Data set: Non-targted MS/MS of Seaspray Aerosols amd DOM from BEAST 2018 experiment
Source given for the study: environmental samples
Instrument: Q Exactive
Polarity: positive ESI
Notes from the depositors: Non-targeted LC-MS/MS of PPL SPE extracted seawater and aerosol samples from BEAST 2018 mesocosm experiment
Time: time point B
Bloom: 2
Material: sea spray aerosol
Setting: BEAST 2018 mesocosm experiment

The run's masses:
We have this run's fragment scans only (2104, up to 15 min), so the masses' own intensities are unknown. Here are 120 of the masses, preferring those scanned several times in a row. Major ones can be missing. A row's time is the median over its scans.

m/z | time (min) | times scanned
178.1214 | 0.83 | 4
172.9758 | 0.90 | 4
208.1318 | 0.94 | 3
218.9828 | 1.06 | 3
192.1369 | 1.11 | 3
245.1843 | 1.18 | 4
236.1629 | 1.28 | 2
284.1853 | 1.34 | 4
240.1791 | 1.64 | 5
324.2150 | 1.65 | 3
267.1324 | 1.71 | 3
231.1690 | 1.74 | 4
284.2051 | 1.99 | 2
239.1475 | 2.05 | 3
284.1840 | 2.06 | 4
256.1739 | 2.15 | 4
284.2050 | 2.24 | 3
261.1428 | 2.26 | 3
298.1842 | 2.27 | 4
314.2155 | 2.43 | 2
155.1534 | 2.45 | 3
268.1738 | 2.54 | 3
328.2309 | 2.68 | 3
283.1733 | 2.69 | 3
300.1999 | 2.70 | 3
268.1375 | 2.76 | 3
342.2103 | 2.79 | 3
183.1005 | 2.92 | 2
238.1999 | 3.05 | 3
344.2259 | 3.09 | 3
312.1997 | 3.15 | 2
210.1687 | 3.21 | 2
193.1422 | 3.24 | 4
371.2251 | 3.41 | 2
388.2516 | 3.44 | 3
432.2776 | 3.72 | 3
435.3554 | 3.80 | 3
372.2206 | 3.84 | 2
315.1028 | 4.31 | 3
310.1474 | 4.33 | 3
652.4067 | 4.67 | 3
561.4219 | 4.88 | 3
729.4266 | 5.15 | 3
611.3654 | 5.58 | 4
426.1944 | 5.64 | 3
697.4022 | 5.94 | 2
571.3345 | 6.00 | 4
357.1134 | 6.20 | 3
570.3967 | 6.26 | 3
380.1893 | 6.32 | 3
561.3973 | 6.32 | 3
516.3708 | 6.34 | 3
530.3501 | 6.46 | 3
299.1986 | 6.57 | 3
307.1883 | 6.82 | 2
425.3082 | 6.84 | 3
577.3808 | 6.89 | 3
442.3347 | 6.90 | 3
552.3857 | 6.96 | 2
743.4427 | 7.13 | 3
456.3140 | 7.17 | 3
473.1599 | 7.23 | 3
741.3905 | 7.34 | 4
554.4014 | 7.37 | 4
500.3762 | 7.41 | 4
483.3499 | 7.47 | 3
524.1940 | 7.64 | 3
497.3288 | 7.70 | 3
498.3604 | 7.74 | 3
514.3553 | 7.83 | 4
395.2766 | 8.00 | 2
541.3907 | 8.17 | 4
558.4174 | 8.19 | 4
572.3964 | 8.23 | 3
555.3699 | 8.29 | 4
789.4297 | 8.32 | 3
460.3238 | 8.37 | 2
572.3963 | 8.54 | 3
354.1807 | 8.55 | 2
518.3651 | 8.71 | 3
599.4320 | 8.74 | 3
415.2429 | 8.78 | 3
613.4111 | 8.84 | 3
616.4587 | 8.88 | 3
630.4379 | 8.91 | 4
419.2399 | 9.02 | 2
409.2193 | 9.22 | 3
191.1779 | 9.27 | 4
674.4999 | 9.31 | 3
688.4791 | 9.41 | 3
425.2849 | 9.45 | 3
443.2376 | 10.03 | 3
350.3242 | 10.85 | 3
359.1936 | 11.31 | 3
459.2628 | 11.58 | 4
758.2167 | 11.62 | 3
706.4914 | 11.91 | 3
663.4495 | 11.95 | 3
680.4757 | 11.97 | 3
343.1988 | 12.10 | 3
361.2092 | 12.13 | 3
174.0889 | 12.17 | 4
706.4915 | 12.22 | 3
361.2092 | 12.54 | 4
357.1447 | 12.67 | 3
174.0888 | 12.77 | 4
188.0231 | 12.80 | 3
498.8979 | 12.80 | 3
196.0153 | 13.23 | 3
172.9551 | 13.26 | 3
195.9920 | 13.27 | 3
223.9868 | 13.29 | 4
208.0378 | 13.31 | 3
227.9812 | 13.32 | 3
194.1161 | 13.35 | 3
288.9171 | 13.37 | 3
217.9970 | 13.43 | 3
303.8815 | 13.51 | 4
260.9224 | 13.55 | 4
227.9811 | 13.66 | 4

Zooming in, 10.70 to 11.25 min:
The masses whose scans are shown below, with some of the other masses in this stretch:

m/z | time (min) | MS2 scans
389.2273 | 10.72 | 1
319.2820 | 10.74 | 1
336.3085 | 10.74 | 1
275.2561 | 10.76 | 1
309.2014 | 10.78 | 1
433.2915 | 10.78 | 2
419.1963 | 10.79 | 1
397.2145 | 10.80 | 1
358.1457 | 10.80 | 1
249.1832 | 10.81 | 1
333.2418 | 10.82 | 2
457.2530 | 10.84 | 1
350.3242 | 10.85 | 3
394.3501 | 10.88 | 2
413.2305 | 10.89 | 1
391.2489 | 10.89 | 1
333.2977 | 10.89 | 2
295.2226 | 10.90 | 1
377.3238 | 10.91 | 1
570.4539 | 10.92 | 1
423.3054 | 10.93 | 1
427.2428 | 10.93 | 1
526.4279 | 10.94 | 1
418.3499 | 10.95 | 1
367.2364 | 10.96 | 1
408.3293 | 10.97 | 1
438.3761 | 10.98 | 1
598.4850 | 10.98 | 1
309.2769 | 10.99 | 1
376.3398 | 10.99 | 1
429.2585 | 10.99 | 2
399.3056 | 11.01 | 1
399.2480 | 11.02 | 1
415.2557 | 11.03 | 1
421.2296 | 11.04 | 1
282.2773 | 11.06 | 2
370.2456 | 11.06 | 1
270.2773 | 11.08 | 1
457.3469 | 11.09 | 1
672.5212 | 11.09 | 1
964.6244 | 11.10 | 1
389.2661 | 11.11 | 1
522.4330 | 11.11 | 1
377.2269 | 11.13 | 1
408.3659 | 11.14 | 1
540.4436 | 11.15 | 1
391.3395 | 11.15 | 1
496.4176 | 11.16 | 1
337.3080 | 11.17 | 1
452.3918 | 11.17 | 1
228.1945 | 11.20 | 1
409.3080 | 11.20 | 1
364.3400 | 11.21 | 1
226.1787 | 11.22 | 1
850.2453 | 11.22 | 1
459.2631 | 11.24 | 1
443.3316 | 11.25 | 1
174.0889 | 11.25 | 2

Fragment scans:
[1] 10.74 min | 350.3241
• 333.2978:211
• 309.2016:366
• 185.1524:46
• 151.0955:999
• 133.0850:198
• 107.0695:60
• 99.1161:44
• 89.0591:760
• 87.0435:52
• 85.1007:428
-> [M+NH4]+ of C19H40O4; a weak lead is 2-[2-(2-tridecoxyethoxy)ethoxy]ethanol, CCCCCCCCCCCCCOCCOCCOCCO or something close to it.
Peak formulas, by exact mass: 333.2978: C19H41O4+ loss of NH3; 185.1524: C11H21O2+; 151.0955: C6H15O4+; 107.0695: C4H11O3+; 99.1161: C7H15+; 87.0435: C4H7O2+; 85.1007: C6H13+

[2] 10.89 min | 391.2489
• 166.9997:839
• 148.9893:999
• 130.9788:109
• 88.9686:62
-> C20H39O5S+; most likely C20H38O5S as [M+H]+. No structure assigned.
Possible structures for C20H38O5S [M+H]+ (probability): CCCCC(CC)COC(=O)CS(=O)CC(=O)OCC(CC)CCCC (in silico): 0.13; bis(2-ethylhexyl) 2-hydroxysulfanylbutanedioate, CCCCC(CC)COC(=O)CC(SO)C(=O)OCC(CC)CCCC: 0.04; other: 0.83
Peak formulas, by exact mass: 166.9997: C4H7O5S+; 148.9893: C4H5O4S+; 130.9788: C4H3O3S+; 88.9686: C2HO2S+

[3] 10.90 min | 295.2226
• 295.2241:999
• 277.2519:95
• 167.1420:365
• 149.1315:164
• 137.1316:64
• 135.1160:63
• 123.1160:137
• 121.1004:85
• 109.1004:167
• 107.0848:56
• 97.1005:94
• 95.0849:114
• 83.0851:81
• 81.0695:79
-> Tentative composition C18H31O3+.
Peak formulas, by exact mass: 295.2241: C18H31O3+ precursor; 167.1420: C11H19O+; 149.1315: C11H17+; 137.1316: C10H17+; 135.1160: C10H15+; 123.1160: C9H15+; 121.1004: C9H13+; 109.1004: C8H13+; 107.0848: C8H11+; 97.1005: C7H13+; 95.0849: C7H11+; 83.0851: C6H11+; 81.0695: C6H9+

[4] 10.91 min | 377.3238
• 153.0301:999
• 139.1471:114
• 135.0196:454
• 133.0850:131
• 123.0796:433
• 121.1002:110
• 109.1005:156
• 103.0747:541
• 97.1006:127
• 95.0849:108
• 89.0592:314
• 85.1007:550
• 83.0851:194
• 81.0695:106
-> C21H45O5+; most likely C21H44O5 as [M+H]+. No structure assigned.
Peak formulas, by exact mass: 139.1471: C10H19+; 123.0796: C8H11O+; 121.1002: C9H13+; 109.1005: C8H13+; 103.0747: C5H11O2+; 97.1006: C7H13+; 95.0849: C7H11+; 85.1007: C6H13+; 83.0851: C6H11+; 81.0695: C6H9+

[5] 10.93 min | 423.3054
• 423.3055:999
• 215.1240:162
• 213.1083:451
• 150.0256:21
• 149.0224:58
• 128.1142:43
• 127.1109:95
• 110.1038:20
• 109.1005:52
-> C23H44NaO5+; most likely C23H44O5 as [M+Na]+. No structure assigned. This ion alone may not settle the call.
Peak formulas, by exact mass: 423.3055: C23H44NaO5+ precursor; 215.1240: C9H20NaO4+; 213.1083: C9H18NaO4+; 127.1109: C8H15O+; 109.1005: C8H13+

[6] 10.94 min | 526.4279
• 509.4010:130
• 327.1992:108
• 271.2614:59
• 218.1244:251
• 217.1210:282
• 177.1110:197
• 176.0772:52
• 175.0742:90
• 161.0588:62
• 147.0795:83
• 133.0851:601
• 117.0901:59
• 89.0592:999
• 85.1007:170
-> C27H60NO8+; most likely C27H56O8 as [M+NH4]+. No structure assigned.
Peak formulas, by exact mass: 509.4010: C27H57O8+ loss of NH3; 327.1992: C14H31O8+; 271.2614: C17H35O2+; 217.1210: C14H17O2+; 175.0742: C11H11O2+; 161.0588: C10H9O2+; 147.0795: C10H11O+; 117.0901: C6H13O2+; 85.1007: C6H13+

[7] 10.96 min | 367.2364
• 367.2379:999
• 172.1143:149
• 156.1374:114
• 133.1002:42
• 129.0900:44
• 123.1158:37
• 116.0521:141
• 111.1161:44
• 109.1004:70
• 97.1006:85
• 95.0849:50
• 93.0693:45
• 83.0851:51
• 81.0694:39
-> Low-mass fragments fit 156.1374 C9H18NO+, 133.1002 C10H13+, 129.0900 C7H13O2+, 123.1158 C9H15+, 111.1161 C8H15+, 109.1004 C8H13+, 97.1006 C7H13+, 95.0849 C7H11+, 93.0693 C7H9+, 83.0851 C6H11+, 81.0694 C6H9+.

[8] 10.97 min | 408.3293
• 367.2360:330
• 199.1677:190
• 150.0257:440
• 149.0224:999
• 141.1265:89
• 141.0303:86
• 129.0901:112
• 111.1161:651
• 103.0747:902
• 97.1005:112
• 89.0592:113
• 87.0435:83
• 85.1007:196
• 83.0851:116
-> Low-mass fragments fit 141.1265 C9H17O+, 129.0901 C7H13O2+, 111.1161 C8H15+, 103.0747 C5H11O2+, 97.1005 C7H13+, 89.0592 C4H9O2+, 87.0435 C4H7O2+, 85.1007 C6H13+, 83.0851 C6H11+.

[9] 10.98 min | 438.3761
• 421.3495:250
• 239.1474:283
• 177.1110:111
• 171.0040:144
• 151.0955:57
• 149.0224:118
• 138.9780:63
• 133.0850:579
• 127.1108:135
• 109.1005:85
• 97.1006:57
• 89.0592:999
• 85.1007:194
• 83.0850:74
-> C23H52NO6+; most likely C23H48O6 as [M+NH4]+. No structure assigned. Class: Organooxygen compounds.
Peak formulas, by exact mass: 421.3495: C23H49O6+ loss of NH3; 239.1474: C10H23O6+; 151.0955: C6H15O4+; 127.1108: C8H15O+; 109.1005: C8H13+; 97.1006: C7H13+; 85.1007: C6H13+; 83.0850: C6H11+

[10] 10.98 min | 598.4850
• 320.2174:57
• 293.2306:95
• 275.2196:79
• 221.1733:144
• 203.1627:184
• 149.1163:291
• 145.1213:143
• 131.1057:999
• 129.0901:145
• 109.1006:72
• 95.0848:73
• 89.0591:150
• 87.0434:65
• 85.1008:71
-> Tentative composition C31H68NO9+.
Peak formulas, by exact mass: 293.2306: C15H33O5+; 275.2196: C15H31O4+; 221.1733: C11H25O4+; 203.1627: C11H23O3+; 149.1163: C7H17O3+; 145.1213: C8H17O2+; 131.1057: C7H15O2+; 129.0901: C7H13O2+; 109.1006: C8H13+; 95.0848: C7H11+; 87.0434: C4H7O2+; 85.1008: C6H13+

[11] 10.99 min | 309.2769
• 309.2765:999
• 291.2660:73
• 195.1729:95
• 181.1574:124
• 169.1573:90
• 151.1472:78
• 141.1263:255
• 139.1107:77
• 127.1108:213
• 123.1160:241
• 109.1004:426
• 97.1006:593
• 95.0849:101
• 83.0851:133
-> C20H37O2+; most likely C20H36O2 as [M+H]+. No structure assigned.
Peak formulas, by exact mass: 309.2765: C20H37O2+ precursor; 291.2660: C20H35O+ loss of H2O; 195.1729: C13H23O+; 181.1574: C12H21O+; 169.1573: C11H21O+; 151.1472: C11H19+; 141.1263: C9H17O+; 139.1107: C9H15O+; 127.1108: C8H15O+; 123.1160: C9H15+; 109.1004: C8H13+; 97.1006: C7H13+; 95.0849: C7H11+; 83.0851: C6H11+

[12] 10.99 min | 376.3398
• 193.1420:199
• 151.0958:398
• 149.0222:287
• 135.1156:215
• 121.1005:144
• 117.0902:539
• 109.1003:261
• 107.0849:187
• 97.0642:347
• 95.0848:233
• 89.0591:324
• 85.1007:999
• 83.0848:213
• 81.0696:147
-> Tentative composition C21H46NO4+.
Peak formulas, by exact mass: 193.1420: C9H21O4+; 151.0958: C6H15O4+; 135.1156: C10H15+; 121.1005: C9H13+; 117.0902: C6H13O2+; 109.1003: C8H13+; 107.0849: C8H11+; 97.0642: C6H9O+; 95.0848: C7H11+; 85.1007: C6H13+; 83.0848: C6H11+; 81.0696: C6H9+

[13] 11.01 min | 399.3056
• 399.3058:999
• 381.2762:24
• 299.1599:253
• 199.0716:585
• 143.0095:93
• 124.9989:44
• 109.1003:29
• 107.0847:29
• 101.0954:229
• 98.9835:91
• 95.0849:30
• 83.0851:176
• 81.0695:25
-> Tentative composition C21H44NaO5+. This ion alone may not settle the call.

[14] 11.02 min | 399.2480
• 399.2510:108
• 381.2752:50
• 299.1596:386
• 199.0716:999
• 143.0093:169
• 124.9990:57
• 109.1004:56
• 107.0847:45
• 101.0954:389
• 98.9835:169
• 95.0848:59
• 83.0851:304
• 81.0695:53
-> Level 3: C18H39O7P | [M+H]+ | Tri(butoxyethyl)phosphate or isomer | CCCCOCCOP(=O)(OCCOCCCC)OCCOCCCC.
Peak formulas, by exact mass: 399.2510: C18H40O7P+ precursor; 299.1596: C12H28O6P+; 199.0716: C6H16O5P+; 143.0093: C2H8O5P+; 124.9990: C2H6O4P+; 101.0954: C6H13O+; 98.9835: H4O4P+; 83.0851: C6H11+

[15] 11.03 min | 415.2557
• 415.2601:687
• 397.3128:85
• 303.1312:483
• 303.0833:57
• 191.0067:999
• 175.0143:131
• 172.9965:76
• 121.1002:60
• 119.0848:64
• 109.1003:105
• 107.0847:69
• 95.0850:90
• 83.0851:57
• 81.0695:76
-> Low-mass fragments fit 121.1002 C9H13+, 119.0848 C9H11+, 109.1003 C8H13+, 107.0847 C8H11+, 95.0850 C7H11+, 83.0851 C6H11+, 81.0695 C6H9+.

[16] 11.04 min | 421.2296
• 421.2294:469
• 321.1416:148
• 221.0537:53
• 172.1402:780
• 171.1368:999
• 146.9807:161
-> C18H39NaO7P+; most likely C18H39O7P as [M+Na]+. No structure assigned. Class: Organic phosphoric acids and derivatives.
Possible structures for C18H39O7P [M+Na]+ (probability): Tri(butoxyethyl)phosphate, CCCCOCCOP(=O)(OCCOCCCC)OCCOCCCC: 0.36; tris(6-hydroxyhexyl) phosphate, O=P(OCCCCCCO)(OCCCCCCO)OCCCCCCO: 0.07; tris[2-(2-methylpropoxy)ethyl] phosphate, CC(C)COCCOP(=O)(OCCOCC(C)C)OCCOCC(C)C: 0.05; other: 0.52
Peak formulas, by exact mass: 421.2294: C18H39NaO7P+ precursor; 321.1416: C12H27NaO6P+; 221.0537: C6H15NaO5P+; 171.1368: C10H19O2+; 146.9807: C2H5NaO4P+

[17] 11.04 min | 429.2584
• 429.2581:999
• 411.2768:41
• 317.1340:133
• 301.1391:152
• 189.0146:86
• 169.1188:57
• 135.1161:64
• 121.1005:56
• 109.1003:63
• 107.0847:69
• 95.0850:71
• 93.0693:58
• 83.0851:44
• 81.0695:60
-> C24H38NaO5+; most likely C24H38O5 as [M+Na]+. No structure assigned.
Peak formulas, by exact mass: 429.2581: C24H38NaO5+ precursor; 317.1340: C16H22NaO5+; 301.1391: C16H22NaO4+; 189.0146: C8H6NaO4+; 169.1188: C8H18NaO2+; 135.1161: C10H15+; 121.1005: C9H13+; 109.1003: C8H13+; 107.0847: C8H11+; 95.0850: C7H11+; 93.0693: C7H9+; 83.0851: C6H11+; 81.0695: C6H9+

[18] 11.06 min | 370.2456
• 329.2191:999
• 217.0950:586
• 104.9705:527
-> Tentative composition C18H38NNaO3P+.
Peak formulas, by exact mass: 329.2191: C16H35NaO3P+ loss of C2H3N; 217.0950: C8H19NaO3P+; 104.9705: H3NaO3P+

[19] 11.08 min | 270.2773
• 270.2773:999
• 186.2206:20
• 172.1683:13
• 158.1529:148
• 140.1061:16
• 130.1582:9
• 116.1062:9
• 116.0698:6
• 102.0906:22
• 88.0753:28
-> C17H36NO+; most likely C17H35NO as [M+H]+. No structure assigned.
Possible structures for C17H35NO [M+H]+ (probability): N-octylnonanamide, CCCCCCCCNC(=O)CCCCCCCC: 0.23; N-dodecylpentanamide, CCCCCCCCCCCCNC(=O)CCCC: 0.09; amylamine-C12:0, CCCCCCCCCCCC(=O)NCCCCC: 0.05; 7-methyl-N-octyloctanamide, CCCCCCCCNC(=O)CCCCCC(C)C: 0.03; other: 0.60
Peak formulas, by exact mass: 270.2773: C17H36NO+ precursor; 186.2206: C12H28N+ loss of C5H8O; 172.1683: C10H22NO+ loss of C7H14; 158.1529: C9H20NO+; 130.1582: C8H20N+; 116.1062: C6H14NO+; 102.0906: C5H12NO+; 88.0753: C4H10NO+

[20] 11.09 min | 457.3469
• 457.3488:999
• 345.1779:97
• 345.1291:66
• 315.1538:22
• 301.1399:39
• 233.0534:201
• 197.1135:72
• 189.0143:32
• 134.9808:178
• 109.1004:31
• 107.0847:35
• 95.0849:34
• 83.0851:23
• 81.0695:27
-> Tentative composition C24H50NaO6+. This ion alone may not settle the call.

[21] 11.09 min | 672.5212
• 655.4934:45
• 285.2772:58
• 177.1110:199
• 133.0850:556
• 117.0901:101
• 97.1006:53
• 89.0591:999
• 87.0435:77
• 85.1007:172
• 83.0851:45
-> C34H74NO11+; most likely C34H70O11 as [M+NH4]+. No structure assigned.
Possible structures for C34H70O11 [M+NH4]+ (probability): CCCCCCCCCCCCCCOCCOCCOCCOCCOCCOCCOCCOCCOCCOCCO: 0.50; other: 0.50
Peak formulas, by exact mass: 655.4934: C34H71O11+ loss of NH3; 285.2772: C18H37O2+; 177.1110: C8H17O4+; 133.0850: C6H13O3+; 117.0901: C6H13O2+; 97.1006: C7H13+; 89.0591: C4H9O2+; 87.0435: C4H7O2+; 85.1007: C6H13+; 83.0851: C6H11+

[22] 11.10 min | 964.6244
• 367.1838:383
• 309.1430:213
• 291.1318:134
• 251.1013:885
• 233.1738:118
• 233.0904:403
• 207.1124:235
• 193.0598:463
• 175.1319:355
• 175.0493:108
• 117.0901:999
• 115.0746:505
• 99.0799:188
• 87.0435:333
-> Low-mass fragments fit 117.0901 C6H13O2+, 115.0746 C6H11O2+, 99.0799 C6H11O+, 87.0435 C4H7O2+.

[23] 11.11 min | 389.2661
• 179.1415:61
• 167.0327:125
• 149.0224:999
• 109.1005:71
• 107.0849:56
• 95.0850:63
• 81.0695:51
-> The ion is C24H37O4+. Class: Benzene and substituted derivatives.
Possible structures for C24H36O4 [M+H]+ (probability): 2-O-(2-cyclohexylethyl) 1-O-octyl benzene-1,2-dicarboxylate, CCCCCCCCOC(=O)c1ccccc1C(=O)OCCC1CCCCC1: 0.11; 2-O-(2-ethylcyclohexyl) 1-O-octyl benzene-1,2-dicarboxylate, CCCCCCCCOC(=O)c1ccccc1C(=O)OC1CCCCC1CC: 0.06; CCCCC(CC)COC(=O)c1ccccc1C(=O)OCCC1CCCCC1: 0.06; other: 0.77
Peak formulas, by exact mass: 179.1415: C12H19O+; 167.0327: C8H7O4+; 149.0224: C8H5O3+; 109.1005: C8H13+; 107.0849: C8H11+; 95.0850: C7H11+; 81.0695: C6H9+

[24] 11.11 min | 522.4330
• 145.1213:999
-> Tentative composition C28H60NO7+. This ion alone may not settle the call.
Peak formulas, by exact mass: 145.1213: C8H17O2+

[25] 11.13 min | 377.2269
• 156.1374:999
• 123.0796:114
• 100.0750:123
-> Low-mass fragments fit 156.1374 C9H18NO+, 123.0796 C8H11O+, 100.0750 C5H10NO+.

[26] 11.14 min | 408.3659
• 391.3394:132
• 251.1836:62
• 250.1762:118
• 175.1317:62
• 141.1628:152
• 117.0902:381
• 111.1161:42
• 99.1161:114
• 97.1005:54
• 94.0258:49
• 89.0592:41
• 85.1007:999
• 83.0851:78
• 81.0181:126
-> Tentative composition C22H50NO5+.
Possible structures for C22H46O5 [M+NH4]+ (probability): CCCCCCCCCCOCC(C)OCC(C)OCC(C)OCC(C)O: 0.14; other: 0.86
Peak formulas, by exact mass: 391.3394: C22H47O5+ loss of NH3; 251.1836: C12H27O5+; 175.1317: C9H19O3+; 141.1628: C10H21+; 117.0902: C6H13O2+; 111.1161: C8H15+; 99.1161: C7H15+; 97.1005: C7H13+; 85.1007: C6H13+; 83.0851: C6H11+

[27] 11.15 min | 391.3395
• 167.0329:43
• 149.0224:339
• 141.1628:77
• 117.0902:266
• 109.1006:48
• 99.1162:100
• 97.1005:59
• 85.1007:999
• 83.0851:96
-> C22H47O5+; most likely C22H46O5 as [M+H]+. No structure assigned. Class: Organooxygen compounds.
Peak formulas, by exact mass: 141.1628: C10H21+; 117.0902: C6H13O2+; 109.1006: C8H13+; 99.1162: C7H15+; 97.1005: C7H13+; 85.1007: C6H13+; 83.0851: C6H11+

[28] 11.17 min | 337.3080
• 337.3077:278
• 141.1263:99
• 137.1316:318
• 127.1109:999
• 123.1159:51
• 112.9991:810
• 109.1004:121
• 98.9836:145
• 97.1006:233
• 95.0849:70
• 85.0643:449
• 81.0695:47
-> The ion is C22H41O2+.
Peak formulas, by exact mass: 337.3077: C22H41O2+ precursor; 141.1263: C9H17O+; 137.1316: C10H17+; 127.1109: C8H15O+; 123.1159: C9H15+; 109.1004: C8H13+; 97.1006: C7H13+; 95.0849: C7H11+; 85.0643: C5H9O+; 81.0695: C6H9+

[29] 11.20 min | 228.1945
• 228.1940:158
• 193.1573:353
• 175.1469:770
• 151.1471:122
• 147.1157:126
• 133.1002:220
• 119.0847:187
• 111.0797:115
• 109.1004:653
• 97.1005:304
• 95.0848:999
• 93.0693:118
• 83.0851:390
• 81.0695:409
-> The ion is C13H26NO2+. Class: Fatty Acyls.
Peak formulas, by exact mass: 228.1940: C13H26NO2+ precursor; 193.1573: C13H21O+ loss of H2O + NH3; 175.1469: C13H19+ loss of 2 H2O + NH3; 151.1471: C11H19+ loss of C2H7NO2; 147.1157: C11H15+; 133.1002: C10H13+; 119.0847: C9H11+; 111.0797: C7H11O+; 109.1004: C8H13+; 97.1005: C7H13+; 95.0848: C7H11+; 93.0693: C7H9+; 83.0851: C6H11+; 81.0695: C6H9+

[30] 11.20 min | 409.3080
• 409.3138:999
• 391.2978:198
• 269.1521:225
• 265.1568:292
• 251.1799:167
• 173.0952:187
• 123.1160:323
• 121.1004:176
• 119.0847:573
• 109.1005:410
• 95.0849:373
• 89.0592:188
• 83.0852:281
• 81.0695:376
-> Precursor loses H2O to 391.2978. Low-mass fragments fit 123.1160 C9H15+, 121.1004 C9H13+, 119.0847 C9H11+, 109.1005 C8H13+, 95.0849 C7H11+, 89.0592 C4H9O2+, 83.0852 C6H11+, 81.0695 C6H9+. Possible markers: 89.0592 (polyethylene glycol unit).

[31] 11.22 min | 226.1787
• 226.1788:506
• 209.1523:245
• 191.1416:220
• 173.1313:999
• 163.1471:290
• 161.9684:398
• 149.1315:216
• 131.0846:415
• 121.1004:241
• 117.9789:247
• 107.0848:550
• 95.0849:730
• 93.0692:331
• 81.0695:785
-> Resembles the [M+H-H2O]+ spectrum of Brassylic acid (O=C(O)CCCCCCCCCCCC(=O)O, m/z 227.1642); the precursor differs by +HN -O. Ion formula C13H24NO2+. The link is tentative.
Peak formulas, by exact mass: 226.1788: C13H24NO2+ precursor; 209.1523: C13H21O2+ loss of NH3; 191.1416: C13H19O+ loss of H2O + NH3; 173.1313: C13H17+ loss of 2 H2O + NH3; 163.1471: C12H19+ loss of CH5NO2; 149.1315: C11H17+ loss of C2H7NO2; 131.0846: C10H11+; 121.1004: C9H13+; 107.0848: C8H11+; 95.0849: C7H11+; 93.0692: C7H9+; 81.0695: C6H9+

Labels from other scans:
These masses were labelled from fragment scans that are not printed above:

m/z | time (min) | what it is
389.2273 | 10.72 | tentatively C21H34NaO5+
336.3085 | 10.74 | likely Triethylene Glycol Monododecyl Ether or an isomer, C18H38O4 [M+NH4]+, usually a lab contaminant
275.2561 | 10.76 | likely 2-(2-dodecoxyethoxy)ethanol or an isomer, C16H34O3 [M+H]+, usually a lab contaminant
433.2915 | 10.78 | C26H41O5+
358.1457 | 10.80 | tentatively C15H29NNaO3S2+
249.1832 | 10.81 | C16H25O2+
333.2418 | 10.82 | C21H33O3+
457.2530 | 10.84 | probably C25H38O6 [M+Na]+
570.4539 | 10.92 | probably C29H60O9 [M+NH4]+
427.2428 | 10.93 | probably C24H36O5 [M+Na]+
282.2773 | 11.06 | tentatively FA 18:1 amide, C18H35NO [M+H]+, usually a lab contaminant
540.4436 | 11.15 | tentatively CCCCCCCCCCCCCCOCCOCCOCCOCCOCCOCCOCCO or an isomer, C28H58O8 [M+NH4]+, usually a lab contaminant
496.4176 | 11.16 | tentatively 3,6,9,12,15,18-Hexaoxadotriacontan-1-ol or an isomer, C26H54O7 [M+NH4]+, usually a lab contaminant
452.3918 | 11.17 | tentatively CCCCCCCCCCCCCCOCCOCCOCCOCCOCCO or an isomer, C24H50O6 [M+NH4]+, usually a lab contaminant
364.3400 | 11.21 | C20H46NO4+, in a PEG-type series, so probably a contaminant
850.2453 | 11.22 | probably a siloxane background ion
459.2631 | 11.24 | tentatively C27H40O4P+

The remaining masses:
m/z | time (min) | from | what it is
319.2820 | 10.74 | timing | probably [M+H]+ of the molecule that gives 336.3085 (likely Triethylene Glycol Monododecyl Ether or an isomer), usually a lab contaminant
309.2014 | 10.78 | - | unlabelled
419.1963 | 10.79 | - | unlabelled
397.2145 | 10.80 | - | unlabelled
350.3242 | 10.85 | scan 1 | tentatively 2-[2-(2-tridecoxyethoxy)ethoxy]ethanol or an isomer, C19H40O4 [M+NH4]+, usually a lab contaminant
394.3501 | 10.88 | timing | probably [M+NH4]+ of the molecule that gives 377.3238 (C21H44O5)
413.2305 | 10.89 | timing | probably [M+Na]+ of the molecule that gives 391.2489 (C20H38O5S)
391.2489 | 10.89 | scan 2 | probably C20H38O5S [M+H]+
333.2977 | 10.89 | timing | probably [M+H]+ of the molecule that gives 350.3242 (tentatively 2-[2-(2-tridecoxyethoxy)ethoxy]ethanol or an isomer), usually a lab contaminant
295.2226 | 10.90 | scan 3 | tentatively C18H31O3+
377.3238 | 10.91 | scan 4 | probably C21H44O5 [M+H]+
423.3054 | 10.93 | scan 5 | probably C23H44O5 [M+Na]+
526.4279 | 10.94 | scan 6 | probably C27H56O8 [M+NH4]+
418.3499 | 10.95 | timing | probably [M+NH4]+ of the molecule that gives 423.3054 (C23H44O5)
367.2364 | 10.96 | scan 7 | unlabelled
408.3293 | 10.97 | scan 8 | unlabelled
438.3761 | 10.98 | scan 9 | probably C23H48O6 [M+NH4]+
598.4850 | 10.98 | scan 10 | tentatively C31H68NO9+, in a PEG-type series, so probably a contaminant
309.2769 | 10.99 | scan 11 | probably C20H36O2 [M+H]+
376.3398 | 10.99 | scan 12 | tentatively C21H46NO4+
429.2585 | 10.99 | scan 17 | probably C24H38O5 [M+Na]+
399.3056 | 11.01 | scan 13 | tentatively C21H44NaO5+
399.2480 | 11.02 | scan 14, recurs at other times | tentatively Tri(butoxyethyl)phosphate or an isomer, C18H39O7P [M+H]+, usually a lab contaminant (perhaps background, or a peak's tail)
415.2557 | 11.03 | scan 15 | unlabelled
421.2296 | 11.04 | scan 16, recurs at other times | probably C18H39O7P [M+Na]+ (perhaps background, or a peak's tail)
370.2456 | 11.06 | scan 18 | tentatively C18H38NNaO3P+
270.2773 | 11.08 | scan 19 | probably C17H35NO [M+H]+
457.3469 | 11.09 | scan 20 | tentatively C24H50NaO6+
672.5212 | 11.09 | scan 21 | probably C34H70O11 [M+NH4]+
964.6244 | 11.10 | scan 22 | unlabelled
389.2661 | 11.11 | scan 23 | C24H37O4+
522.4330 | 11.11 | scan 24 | tentatively C28H60NO7+
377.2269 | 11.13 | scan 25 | unlabelled
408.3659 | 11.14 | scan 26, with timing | probably [M+NH4]+ of the molecule that gives 391.3395 (C22H46O5)
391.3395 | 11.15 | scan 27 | probably C22H46O5 [M+H]+
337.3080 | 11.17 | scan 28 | C22H41O2+
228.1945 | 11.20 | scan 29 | C13H26NO2+
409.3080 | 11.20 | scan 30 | unlabelled
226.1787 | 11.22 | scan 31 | C13H24NO2+
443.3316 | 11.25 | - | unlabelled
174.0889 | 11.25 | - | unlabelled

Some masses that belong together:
- At 10.74 min, 2 masses probably come from one molecule, likely Triethylene Glycol Monododecyl Ether or an isomer (C18H38O4), usually a lab contaminant: 336.3085 [M+NH4]+ and 319.2820 [M+H]+.
- At 10.85 min, 2 masses probably come from one molecule, tentatively 2-[2-(2-tridecoxyethoxy)ethoxy]ethanol or an isomer (C19H40O4), usually a lab contaminant: 350.3242 [M+NH4]+ and 333.2977 [M+H]+.
- At 10.89 min, 2 masses probably come from one molecule, C20H38O5S: 391.2489 [M+H]+ and 413.2305 [M+Na]+.
- At 10.91 min, 2 masses probably come from one molecule, C21H44O5: 377.3238 [M+H]+ and 394.3501 [M+NH4]+.
- At 10.93 min, 2 masses probably come from one molecule, C23H44O5: 423.3054 [M+Na]+ and 418.3499 [M+NH4]+.
- At 11.15 min, 2 masses probably come from one molecule, C22H46O5: 391.3395 [M+H]+ and 408.3659 [M+NH4]+.